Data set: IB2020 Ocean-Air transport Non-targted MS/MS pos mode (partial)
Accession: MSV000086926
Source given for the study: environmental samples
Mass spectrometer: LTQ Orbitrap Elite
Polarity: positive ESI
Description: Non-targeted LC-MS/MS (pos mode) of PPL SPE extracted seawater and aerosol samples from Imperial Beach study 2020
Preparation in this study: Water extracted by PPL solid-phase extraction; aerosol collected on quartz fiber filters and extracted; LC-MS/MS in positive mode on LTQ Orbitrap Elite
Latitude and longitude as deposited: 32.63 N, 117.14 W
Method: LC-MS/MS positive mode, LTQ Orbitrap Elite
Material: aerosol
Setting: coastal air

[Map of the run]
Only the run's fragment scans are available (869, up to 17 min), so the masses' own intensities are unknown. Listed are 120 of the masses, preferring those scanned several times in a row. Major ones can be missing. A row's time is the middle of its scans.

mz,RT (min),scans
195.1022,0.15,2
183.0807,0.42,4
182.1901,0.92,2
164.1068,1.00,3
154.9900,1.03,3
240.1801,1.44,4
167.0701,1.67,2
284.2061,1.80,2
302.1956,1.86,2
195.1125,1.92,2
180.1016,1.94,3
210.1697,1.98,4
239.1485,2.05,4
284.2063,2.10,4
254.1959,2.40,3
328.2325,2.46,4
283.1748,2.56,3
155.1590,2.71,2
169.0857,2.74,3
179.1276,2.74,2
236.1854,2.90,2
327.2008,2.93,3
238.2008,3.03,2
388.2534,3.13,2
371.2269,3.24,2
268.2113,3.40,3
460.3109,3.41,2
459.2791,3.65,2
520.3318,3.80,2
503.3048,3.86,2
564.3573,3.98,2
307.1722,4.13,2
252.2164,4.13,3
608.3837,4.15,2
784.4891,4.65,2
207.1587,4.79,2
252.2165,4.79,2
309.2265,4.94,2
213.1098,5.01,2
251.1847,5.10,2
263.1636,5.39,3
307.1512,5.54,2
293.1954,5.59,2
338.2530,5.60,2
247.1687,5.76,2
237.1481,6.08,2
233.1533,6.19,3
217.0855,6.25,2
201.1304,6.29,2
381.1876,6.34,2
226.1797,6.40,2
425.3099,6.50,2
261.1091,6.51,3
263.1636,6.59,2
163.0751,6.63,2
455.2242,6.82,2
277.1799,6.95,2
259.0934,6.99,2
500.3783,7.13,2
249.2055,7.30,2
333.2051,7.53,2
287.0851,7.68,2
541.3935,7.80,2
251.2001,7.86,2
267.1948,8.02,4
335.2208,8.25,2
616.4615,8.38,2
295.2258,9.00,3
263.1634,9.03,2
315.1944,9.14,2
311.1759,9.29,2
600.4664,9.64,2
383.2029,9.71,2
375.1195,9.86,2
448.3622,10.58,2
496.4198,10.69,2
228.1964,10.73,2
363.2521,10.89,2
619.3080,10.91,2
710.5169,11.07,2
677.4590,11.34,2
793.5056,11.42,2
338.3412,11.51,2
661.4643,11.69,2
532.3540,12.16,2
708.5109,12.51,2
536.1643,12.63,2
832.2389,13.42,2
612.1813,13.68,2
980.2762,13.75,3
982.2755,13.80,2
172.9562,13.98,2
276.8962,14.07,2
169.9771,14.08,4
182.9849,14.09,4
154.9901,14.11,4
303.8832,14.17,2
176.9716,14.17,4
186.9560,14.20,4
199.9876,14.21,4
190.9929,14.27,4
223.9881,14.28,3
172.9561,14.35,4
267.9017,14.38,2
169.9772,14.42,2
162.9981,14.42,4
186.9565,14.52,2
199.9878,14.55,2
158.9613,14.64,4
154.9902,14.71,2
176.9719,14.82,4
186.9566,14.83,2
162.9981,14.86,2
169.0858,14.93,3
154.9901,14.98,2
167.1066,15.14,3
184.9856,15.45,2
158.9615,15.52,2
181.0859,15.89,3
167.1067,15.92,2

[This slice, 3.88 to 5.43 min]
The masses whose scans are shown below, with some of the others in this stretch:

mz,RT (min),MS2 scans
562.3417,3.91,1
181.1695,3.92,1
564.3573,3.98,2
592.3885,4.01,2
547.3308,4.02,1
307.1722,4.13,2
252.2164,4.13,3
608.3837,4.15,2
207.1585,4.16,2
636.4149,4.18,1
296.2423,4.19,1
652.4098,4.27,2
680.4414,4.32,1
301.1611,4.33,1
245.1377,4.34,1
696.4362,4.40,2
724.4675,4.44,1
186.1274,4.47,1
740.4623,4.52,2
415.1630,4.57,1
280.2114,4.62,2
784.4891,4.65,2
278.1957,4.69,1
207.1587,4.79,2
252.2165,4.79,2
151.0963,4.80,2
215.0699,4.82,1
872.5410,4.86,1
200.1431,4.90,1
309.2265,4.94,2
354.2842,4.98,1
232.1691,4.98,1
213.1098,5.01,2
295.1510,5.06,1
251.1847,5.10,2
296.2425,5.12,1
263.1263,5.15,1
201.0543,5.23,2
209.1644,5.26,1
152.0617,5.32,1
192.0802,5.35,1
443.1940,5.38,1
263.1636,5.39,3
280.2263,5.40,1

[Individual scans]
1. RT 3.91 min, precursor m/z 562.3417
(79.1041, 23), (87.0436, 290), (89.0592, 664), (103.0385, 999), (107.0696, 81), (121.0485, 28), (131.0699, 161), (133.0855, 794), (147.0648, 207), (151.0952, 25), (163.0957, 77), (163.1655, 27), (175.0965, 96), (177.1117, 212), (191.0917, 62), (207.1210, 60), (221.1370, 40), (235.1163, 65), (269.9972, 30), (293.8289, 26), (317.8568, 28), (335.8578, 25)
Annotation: Likely formula C24H48O13 ([M+NH4]+, ion C24H52NO13+). Class: Carboxylic acids and derivatives.
Possible structures for C24H48O13 [M+NH4]+ (probability):
- CCOC(=O)COCCOCCOCCOCCOCCOCCOCCOCCOCCOCCO (in silico), p=0.19
- COC(=O)CCOCCOCCOCCOCCOCCOCCOCCOCCOCCOCCO, p=0.03
- not listed, p=0.78
Peaks:
- m/z 87.0436 C4H7O2+
- m/z 89.0592 C4H9O2+
- m/z 103.0385 C4H7O3+
- m/z 107.0696 C4H11O3+
- m/z 131.0699 C6H11O3+
- m/z 133.0855 C6H13O3+
- m/z 147.0648 C6H11O4+
- m/z 163.0957 C7H15O4+
- m/z 175.0965 C8H15O4+
- m/z 177.1117 C8H17O4+
- m/z 191.0917 C8H15O5+
- m/z 221.1370 C10H21O5+
- m/z 235.1163 C10H19O6+

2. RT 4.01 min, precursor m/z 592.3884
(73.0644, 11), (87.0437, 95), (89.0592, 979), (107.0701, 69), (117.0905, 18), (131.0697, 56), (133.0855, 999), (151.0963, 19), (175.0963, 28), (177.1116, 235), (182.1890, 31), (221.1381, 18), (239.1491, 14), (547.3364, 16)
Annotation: Likely formula C26H54O13 ([M+NH4]+, ion C26H58NO13+). Class: Organooxygen compounds.
Possible structures for C26H54O13 [M+NH4]+ (probability):
- CCOCCOCCOCCOCCOCCOCCOCCOCCOCCOCCOCCOCCO, p=0.43
- OCCOCCOCCOCCOCCOCCCCOCCOCCOCCOCCOCCOCCO, p=0.05
- not listed, p=0.52
Peaks:
- m/z 87.0437 C4H7O2+
- m/z 89.0592 C4H9O2+
- m/z 107.0701 C4H11O3+
- m/z 131.0697 C6H11O3+
- m/z 133.0855 C6H13O3+
- m/z 177.1116 C8H17O4+

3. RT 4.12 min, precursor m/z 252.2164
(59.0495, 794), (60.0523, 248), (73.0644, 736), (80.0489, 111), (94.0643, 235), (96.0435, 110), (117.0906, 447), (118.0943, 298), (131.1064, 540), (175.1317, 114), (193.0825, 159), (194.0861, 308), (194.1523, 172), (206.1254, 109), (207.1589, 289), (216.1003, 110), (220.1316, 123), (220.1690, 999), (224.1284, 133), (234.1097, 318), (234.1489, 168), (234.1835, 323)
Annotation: Tentative composition C12H30NO4+.

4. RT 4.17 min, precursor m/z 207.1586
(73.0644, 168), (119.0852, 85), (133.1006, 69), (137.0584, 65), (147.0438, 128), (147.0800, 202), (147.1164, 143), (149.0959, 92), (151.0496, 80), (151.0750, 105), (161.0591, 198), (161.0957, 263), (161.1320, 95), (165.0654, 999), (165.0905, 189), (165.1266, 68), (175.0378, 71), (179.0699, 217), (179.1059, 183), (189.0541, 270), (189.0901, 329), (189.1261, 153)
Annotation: Ion formula C10H23O4+; adduct and structure open. A better scan would help confirm this.

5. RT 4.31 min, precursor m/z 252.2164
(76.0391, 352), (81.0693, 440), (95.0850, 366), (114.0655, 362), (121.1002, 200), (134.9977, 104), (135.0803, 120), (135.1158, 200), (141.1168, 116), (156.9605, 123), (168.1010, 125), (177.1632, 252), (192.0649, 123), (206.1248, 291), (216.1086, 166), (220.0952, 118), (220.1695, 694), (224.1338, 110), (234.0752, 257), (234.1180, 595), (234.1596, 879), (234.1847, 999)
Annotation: Tentative composition C12H30NO4+. A better scan would help confirm this.

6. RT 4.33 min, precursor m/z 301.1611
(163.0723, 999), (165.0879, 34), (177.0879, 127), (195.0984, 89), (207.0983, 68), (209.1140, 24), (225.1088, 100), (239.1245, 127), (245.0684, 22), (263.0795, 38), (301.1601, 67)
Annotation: Likely formula C11H20N6O4 ([M+H]+, ion C11H21N6O4+).
Possible structures (probability):
- COCNc1nc(N(CO)COC)nc(N(CO)COC)n1 as [M+H-H2O]+, p=0.18
- COCNc1nc(NC(C)=O)nc(N(COC)COC)n1 as [M+H]+, p=0.07
- COCN(CO)c1nc(NCO)nc(N(COC)COC)n1 as [M+H-H2O]+, p=0.06
- COCNc1nc(N(C)COC)nc(N(C=O)COC)n1 as [M+H]+, p=0.04
- not listed, p=0.65
Peaks:
- m/z 163.0723 C6H7N6+
- m/z 195.0984 C7H11N6O+ loss of C4H10O3
- m/z 207.0983 C8H11N6O+
- m/z 225.1088 C8H13N6O2+ loss of C3H8O2
- m/z 239.1245 C9H15N6O2+ loss of C2H6O2
- m/z 301.1601 C11H21N6O4+ (precursor)

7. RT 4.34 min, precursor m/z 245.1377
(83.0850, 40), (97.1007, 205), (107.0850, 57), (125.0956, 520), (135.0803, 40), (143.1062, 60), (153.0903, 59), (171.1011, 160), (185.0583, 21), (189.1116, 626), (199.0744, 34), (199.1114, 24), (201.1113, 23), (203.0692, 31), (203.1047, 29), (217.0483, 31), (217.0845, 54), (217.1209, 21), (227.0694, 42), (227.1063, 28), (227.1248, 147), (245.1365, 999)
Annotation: Ion formula C12H21O5+; adduct and structure open.
Peaks:
- m/z 83.0850 C6H11+ loss of C6H10O5
- m/z 97.1007 C7H13+ loss of C5H8O5
- m/z 107.0850 C8H11+ loss of C4H10O5
- m/z 125.0956 C8H13O+ loss of C4H8O4
- m/z 135.0803 C9H11O+
- m/z 143.1062 C8H15O2+ loss of C4H6O3
- m/z 153.0903 C9H13O2+ loss of C3H8O3
- m/z 171.1011 C9H15O3+ loss of C3H6O2
- m/z 189.1116 C9H17O4+ loss of C3H4O
- m/z 245.1365 C12H21O5+ (precursor)

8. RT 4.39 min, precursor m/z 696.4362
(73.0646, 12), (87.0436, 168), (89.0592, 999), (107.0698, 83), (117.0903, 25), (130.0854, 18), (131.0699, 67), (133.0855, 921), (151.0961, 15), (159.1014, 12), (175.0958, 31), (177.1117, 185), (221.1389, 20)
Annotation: [M+NH4]+ of C30H62O16, probably HO-PEG15-OH, OCCOCCOCCOCCOCCOCCOCCOCCOCCOCCOCCOCCOCCOCCOCCO. Class: Organooxygen compounds.
Possible structures for C30H62O16 [M+NH4]+ (probability):
- HO-PEG15-OH, OCCOCCOCCOCCOCCOCCOCCOCCOCCOCCOCCOCCOCCOCCOCCO, p=0.89
- not listed, p=0.11
Peaks:
- m/z 87.0436 C4H7O2+
- m/z 89.0592 C4H9O2+ from *CCOCCO
- m/z 107.0698 C4H11O3+ from *OCCOCCO
- m/z 131.0699 C6H11O3+
- m/z 133.0855 C6H13O3+ from *CCOCCOCCO
- m/z 177.1117 C8H17O4+ from *CCOCCOCCOCCO

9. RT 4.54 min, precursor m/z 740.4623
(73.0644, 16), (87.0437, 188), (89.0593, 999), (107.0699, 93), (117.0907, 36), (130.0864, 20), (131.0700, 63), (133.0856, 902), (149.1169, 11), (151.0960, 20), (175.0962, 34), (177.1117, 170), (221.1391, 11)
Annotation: [M+NH4]+ of C32H66O17, probably HO-PEG16-OH, OCCOCCOCCOCCOCCOCCOCCOCCOCCOCCOCCOCCOCCOCCOCCOCCO. Class: Organooxygen compounds.
Possible structures for C32H66O17 [M+NH4]+ (probability):
- HO-PEG16-OH, OCCOCCOCCOCCOCCOCCOCCOCCOCCOCCOCCOCCOCCOCCOCCOCCO, p=0.84
- not listed, p=0.16
Peaks:
- m/z 87.0437 C4H7O2+
- m/z 89.0593 C4H9O2+ from *CCOCCO
- m/z 107.0699 C4H11O3+ from *OCCOCCO
- m/z 131.0700 C6H11O3+
- m/z 133.0856 C6H13O3+ from *CCOCCOCCO
- m/z 177.1117 C8H17O4+ from *CCOCCOCCOCCO

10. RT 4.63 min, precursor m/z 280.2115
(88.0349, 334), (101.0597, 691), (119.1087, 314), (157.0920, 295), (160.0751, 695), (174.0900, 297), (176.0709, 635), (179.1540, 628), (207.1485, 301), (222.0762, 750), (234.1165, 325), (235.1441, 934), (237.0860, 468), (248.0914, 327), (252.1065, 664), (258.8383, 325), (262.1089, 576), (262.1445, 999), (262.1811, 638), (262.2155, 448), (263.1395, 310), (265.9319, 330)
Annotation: Tentative composition C13H30NO5+. The call may need more than this one scan.

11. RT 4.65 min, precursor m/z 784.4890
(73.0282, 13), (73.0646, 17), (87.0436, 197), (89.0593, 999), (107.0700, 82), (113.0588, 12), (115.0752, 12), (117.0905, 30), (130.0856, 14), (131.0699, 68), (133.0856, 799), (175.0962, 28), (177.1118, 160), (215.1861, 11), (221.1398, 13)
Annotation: [M+NH4]+ of C34H70O18, probably HO-PEG17-OH, OCCOCCOCCOCCOCCOCCOCCOCCOCCOCCOCCOCCOCCOCCOCCOCCOCCO.
Possible structures for C34H70O18 [M+NH4]+ (probability):
- HO-PEG17-OH, OCCOCCOCCOCCOCCOCCOCCOCCOCCOCCOCCOCCOCCOCCOCCOCCOCCO, p=0.87
- not listed, p=0.13
Peaks:
- m/z 87.0436 C4H7O2+
- m/z 89.0593 C4H9O2+ from *CCOCCO
- m/z 107.0700 C4H11O3+ from *OCCOCCO
- m/z 131.0699 C6H11O3+
- m/z 133.0856 C6H13O3+ from *CCOCCOCCO
- m/z 177.1118 C8H17O4+ from *CCOCCOCCOCCO

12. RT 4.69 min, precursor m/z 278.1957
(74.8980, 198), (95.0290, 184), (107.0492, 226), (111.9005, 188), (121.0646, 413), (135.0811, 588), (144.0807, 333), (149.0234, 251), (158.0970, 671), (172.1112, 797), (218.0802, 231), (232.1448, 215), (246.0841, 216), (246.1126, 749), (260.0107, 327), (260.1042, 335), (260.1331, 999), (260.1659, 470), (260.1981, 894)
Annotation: Unknown.

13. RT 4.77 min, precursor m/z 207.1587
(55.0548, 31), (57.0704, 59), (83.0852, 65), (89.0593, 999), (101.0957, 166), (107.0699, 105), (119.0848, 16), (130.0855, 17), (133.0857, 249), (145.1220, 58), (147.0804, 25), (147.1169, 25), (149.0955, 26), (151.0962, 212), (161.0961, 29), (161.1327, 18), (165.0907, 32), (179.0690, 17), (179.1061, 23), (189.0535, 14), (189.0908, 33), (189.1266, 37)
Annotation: [M+H]+ of C10H22O4; best candidate, uncertain: Triethylene glycol monobutyl ether, CCCCOCCOCCOCCO. Class: Organooxygen compounds.
Possible structures for C10H22O4 [M+H]+ (probability):
- Triethylene glycol monobutyl ether, CCCCOCCOCCOCCO, p=0.64
- not listed, p=0.36
Peaks:
- m/z 57.0704 C4H9+ loss of C6H14O4
- m/z 83.0852 C6H11+
- m/z 89.0593 C4H9O2+ loss of C6H14O2
- m/z 101.0957 C6H13O+ loss of C4H10O3
- m/z 107.0699 C4H11O3+ loss of C6H12O
- m/z 133.0857 C6H13O3+ loss of C4H10O
- m/z 145.1220 C8H17O2+ loss of C2H6O2
- m/z 151.0962 C6H15O4+ loss of C4H8

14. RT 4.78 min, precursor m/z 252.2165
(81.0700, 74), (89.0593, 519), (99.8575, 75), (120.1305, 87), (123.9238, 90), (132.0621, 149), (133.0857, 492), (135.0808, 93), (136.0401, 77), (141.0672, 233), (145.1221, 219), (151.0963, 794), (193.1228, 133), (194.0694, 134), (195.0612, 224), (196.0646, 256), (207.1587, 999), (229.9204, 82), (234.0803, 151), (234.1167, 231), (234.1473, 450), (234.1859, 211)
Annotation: Likely formula C12H26O4 ([M+NH4]+, ion C12H30NO4+). Class: Organooxygen compounds.
Peaks:
- m/z 81.0700 C6H9+
- m/z 89.0593 C4H9O2+
- m/z 133.0857 C6H13O3+
- m/z 151.0963 C6H15O4+ loss of C6H15N
- m/z 207.1587 C10H23O4+ loss of C2H7N

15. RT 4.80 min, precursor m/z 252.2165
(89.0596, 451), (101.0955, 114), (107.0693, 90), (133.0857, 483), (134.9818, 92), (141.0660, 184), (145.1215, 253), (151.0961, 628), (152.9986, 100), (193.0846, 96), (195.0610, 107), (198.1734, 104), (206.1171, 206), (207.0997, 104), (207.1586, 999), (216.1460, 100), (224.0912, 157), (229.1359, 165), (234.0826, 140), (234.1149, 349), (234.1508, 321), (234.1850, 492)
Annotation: Likely formula C12H26O4 ([M+NH4]+, ion C12H30NO4+).

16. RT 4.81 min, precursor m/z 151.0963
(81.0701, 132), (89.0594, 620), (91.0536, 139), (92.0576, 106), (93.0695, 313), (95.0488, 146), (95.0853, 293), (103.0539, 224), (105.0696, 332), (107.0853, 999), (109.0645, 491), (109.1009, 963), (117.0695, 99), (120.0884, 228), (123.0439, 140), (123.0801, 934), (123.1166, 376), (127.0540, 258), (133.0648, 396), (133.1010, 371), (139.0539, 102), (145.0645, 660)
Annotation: Ion formula C6H15O4+; adduct and structure open. A better scan would help confirm this.

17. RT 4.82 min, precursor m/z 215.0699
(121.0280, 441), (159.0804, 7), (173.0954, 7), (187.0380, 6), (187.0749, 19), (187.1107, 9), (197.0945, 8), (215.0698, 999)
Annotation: Ion formula C13H11O3+; adduct and structure open.
Peaks:
- m/z 121.0280 C7H5O2+ loss of C6H6O
- m/z 187.0749 C12H11O2+ loss of CO
- m/z 215.0698 C13H11O3+ (precursor)

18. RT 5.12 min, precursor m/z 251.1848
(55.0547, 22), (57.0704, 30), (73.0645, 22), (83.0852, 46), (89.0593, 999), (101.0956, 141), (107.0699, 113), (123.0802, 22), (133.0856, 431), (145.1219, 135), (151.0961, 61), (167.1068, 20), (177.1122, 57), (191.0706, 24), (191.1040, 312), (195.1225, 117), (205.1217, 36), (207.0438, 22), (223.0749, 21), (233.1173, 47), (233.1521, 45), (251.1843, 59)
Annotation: [M+H]+ of C12H26O5; a weak lead is Tetraethyleneglycol monobutyl ether, CCCCOCCOCCOCCOCCO or something close to it. Class: Organooxygen compounds.
Possible structures for C12H26O5 [M+H]+ (probability):
- Tetraethyleneglycol monobutyl ether, CCCCOCCOCCOCCOCCO, p=0.35
- not listed, p=0.65
Peaks:
- m/z 83.0852 C6H11+
- m/z 89.0593 C4H9O2+ loss of C8H18O3
- m/z 101.0956 C6H13O+ loss of C6H14O4
- m/z 107.0699 C4H11O3+ loss of C8H16O2
- m/z 133.0856 C6H13O3+ loss of C6H14O2
- m/z 145.1219 C8H17O2+ loss of C4H10O3
- m/z 151.0961 C6H15O4+ loss of C6H12O
- m/z 177.1122 C8H17O4+ loss of C4H10O
- m/z 195.1225 C8H19O5+ loss of C4H8
- m/z 251.1843 C12H27O5+ (precursor)

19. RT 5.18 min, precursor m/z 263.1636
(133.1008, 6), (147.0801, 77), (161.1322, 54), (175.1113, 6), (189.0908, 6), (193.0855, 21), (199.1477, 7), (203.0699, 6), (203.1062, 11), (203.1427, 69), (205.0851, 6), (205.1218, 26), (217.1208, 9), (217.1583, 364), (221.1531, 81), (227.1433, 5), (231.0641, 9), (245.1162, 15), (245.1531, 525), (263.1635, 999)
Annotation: Ion formula C16H23O3+; adduct and structure open.
Peaks:
- m/z 147.0801 C10H11O+ loss of C6H12O2
- m/z 161.1322 C12H17+ loss of C4H6O3
- m/z 193.0855 C11H13O3+ loss of C5H10
- m/z 203.1427 C14H19O+ loss of C2H4O2
- m/z 205.1218 C13H17O2+ loss of C3H6O
- m/z 217.1583 C15H21O+ loss of CH2O2
- m/z 221.1531 C14H21O2+ loss of C2H2O
- m/z 245.1531 C16H21O2+ loss of H2O
- m/z 263.1635 C16H23O3+ (precursor)

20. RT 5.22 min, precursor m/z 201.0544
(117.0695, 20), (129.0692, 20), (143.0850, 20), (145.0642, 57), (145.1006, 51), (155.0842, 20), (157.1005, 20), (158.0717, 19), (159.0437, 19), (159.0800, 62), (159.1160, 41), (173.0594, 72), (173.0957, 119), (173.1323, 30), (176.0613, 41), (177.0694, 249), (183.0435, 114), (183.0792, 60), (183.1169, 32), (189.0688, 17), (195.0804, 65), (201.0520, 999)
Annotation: Losses from the precursor: H2O to 183.0435, CO to 173.0594. Small ions: 129.0692 C10H9+.

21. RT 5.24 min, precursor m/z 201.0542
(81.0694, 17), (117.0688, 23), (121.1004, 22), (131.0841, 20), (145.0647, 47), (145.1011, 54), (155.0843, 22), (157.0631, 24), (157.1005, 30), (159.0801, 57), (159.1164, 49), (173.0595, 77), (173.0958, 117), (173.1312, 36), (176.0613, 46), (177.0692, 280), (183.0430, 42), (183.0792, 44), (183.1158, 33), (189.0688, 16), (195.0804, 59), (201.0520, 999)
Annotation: Losses from the precursor: H2O to 183.0430, CO to 173.0595.

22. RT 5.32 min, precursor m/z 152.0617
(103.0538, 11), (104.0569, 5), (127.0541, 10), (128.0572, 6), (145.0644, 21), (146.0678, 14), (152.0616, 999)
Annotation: No confident match or formula.

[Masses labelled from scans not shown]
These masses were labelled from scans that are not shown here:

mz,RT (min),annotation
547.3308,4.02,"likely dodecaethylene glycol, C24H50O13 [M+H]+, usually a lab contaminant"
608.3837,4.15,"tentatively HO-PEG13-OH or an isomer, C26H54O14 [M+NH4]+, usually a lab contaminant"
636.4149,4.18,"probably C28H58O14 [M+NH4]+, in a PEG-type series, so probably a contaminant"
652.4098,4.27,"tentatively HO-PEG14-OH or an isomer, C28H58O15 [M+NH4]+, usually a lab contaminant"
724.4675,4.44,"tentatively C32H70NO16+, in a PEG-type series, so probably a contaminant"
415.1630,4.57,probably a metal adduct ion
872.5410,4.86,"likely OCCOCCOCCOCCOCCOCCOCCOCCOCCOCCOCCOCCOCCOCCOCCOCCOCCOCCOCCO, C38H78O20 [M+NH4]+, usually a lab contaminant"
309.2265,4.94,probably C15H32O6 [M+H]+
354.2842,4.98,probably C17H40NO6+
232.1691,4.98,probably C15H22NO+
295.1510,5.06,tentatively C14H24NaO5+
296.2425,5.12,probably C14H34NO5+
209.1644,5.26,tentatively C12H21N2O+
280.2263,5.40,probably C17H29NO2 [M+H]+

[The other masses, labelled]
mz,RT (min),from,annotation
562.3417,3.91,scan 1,probably C24H48O13 [M+NH4]+
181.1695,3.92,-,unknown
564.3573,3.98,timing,"probably [M+NH4]+ of the molecule that gives 547.3308 (likely dodecaethylene glycol), usually a lab contaminant"
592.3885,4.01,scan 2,"probably C26H54O13 [M+NH4]+, in a PEG-type series, so probably a contaminant"
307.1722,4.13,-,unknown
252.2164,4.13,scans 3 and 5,tentatively C12H30NO4+
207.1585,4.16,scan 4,probably C10H23O4+
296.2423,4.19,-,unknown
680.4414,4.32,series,"likely a PEG-type polymer or detergent, in a series 44.026 Da apart in neutral mass"
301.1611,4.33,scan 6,probably C11H20N6O4 [M+H]+
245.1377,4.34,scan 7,C12H21O5+
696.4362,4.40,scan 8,"likely HO-PEG15-OH, C30H62O16 [M+NH4]+, usually a lab contaminant"
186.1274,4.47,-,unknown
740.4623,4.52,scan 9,"likely HO-PEG16-OH, C32H66O17 [M+NH4]+, usually a lab contaminant"
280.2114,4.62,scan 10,tentatively C13H30NO5+
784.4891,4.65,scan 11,"likely HO-PEG17-OH, C34H70O18 [M+NH4]+, usually a lab contaminant"
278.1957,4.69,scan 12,unknown
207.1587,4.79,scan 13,"tentatively Triethylene glycol monobutyl ether, C10H22O4 [M+H]+, usually a lab contaminant"
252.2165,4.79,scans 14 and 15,probably C12H26O4 [M+NH4]+
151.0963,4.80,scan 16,probably C6H15O4+
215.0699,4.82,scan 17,C13H11O3+
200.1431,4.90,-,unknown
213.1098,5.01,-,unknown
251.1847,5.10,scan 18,"tentatively Tetraethyleneglycol monobutyl ether or an isomer, C12H26O5 [M+H]+, usually a lab contaminant"
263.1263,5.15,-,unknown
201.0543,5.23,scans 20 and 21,unknown
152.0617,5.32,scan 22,unknown
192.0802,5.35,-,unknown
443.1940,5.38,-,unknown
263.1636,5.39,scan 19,C16H23O3+

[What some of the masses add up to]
- At 4.02 min, 2 masses probably come from one molecule, likely dodecaethylene glycol (C24H50O13), usually a lab contaminant: 547.3308 [M+H]+ and 564.3573 [M+NH4]+.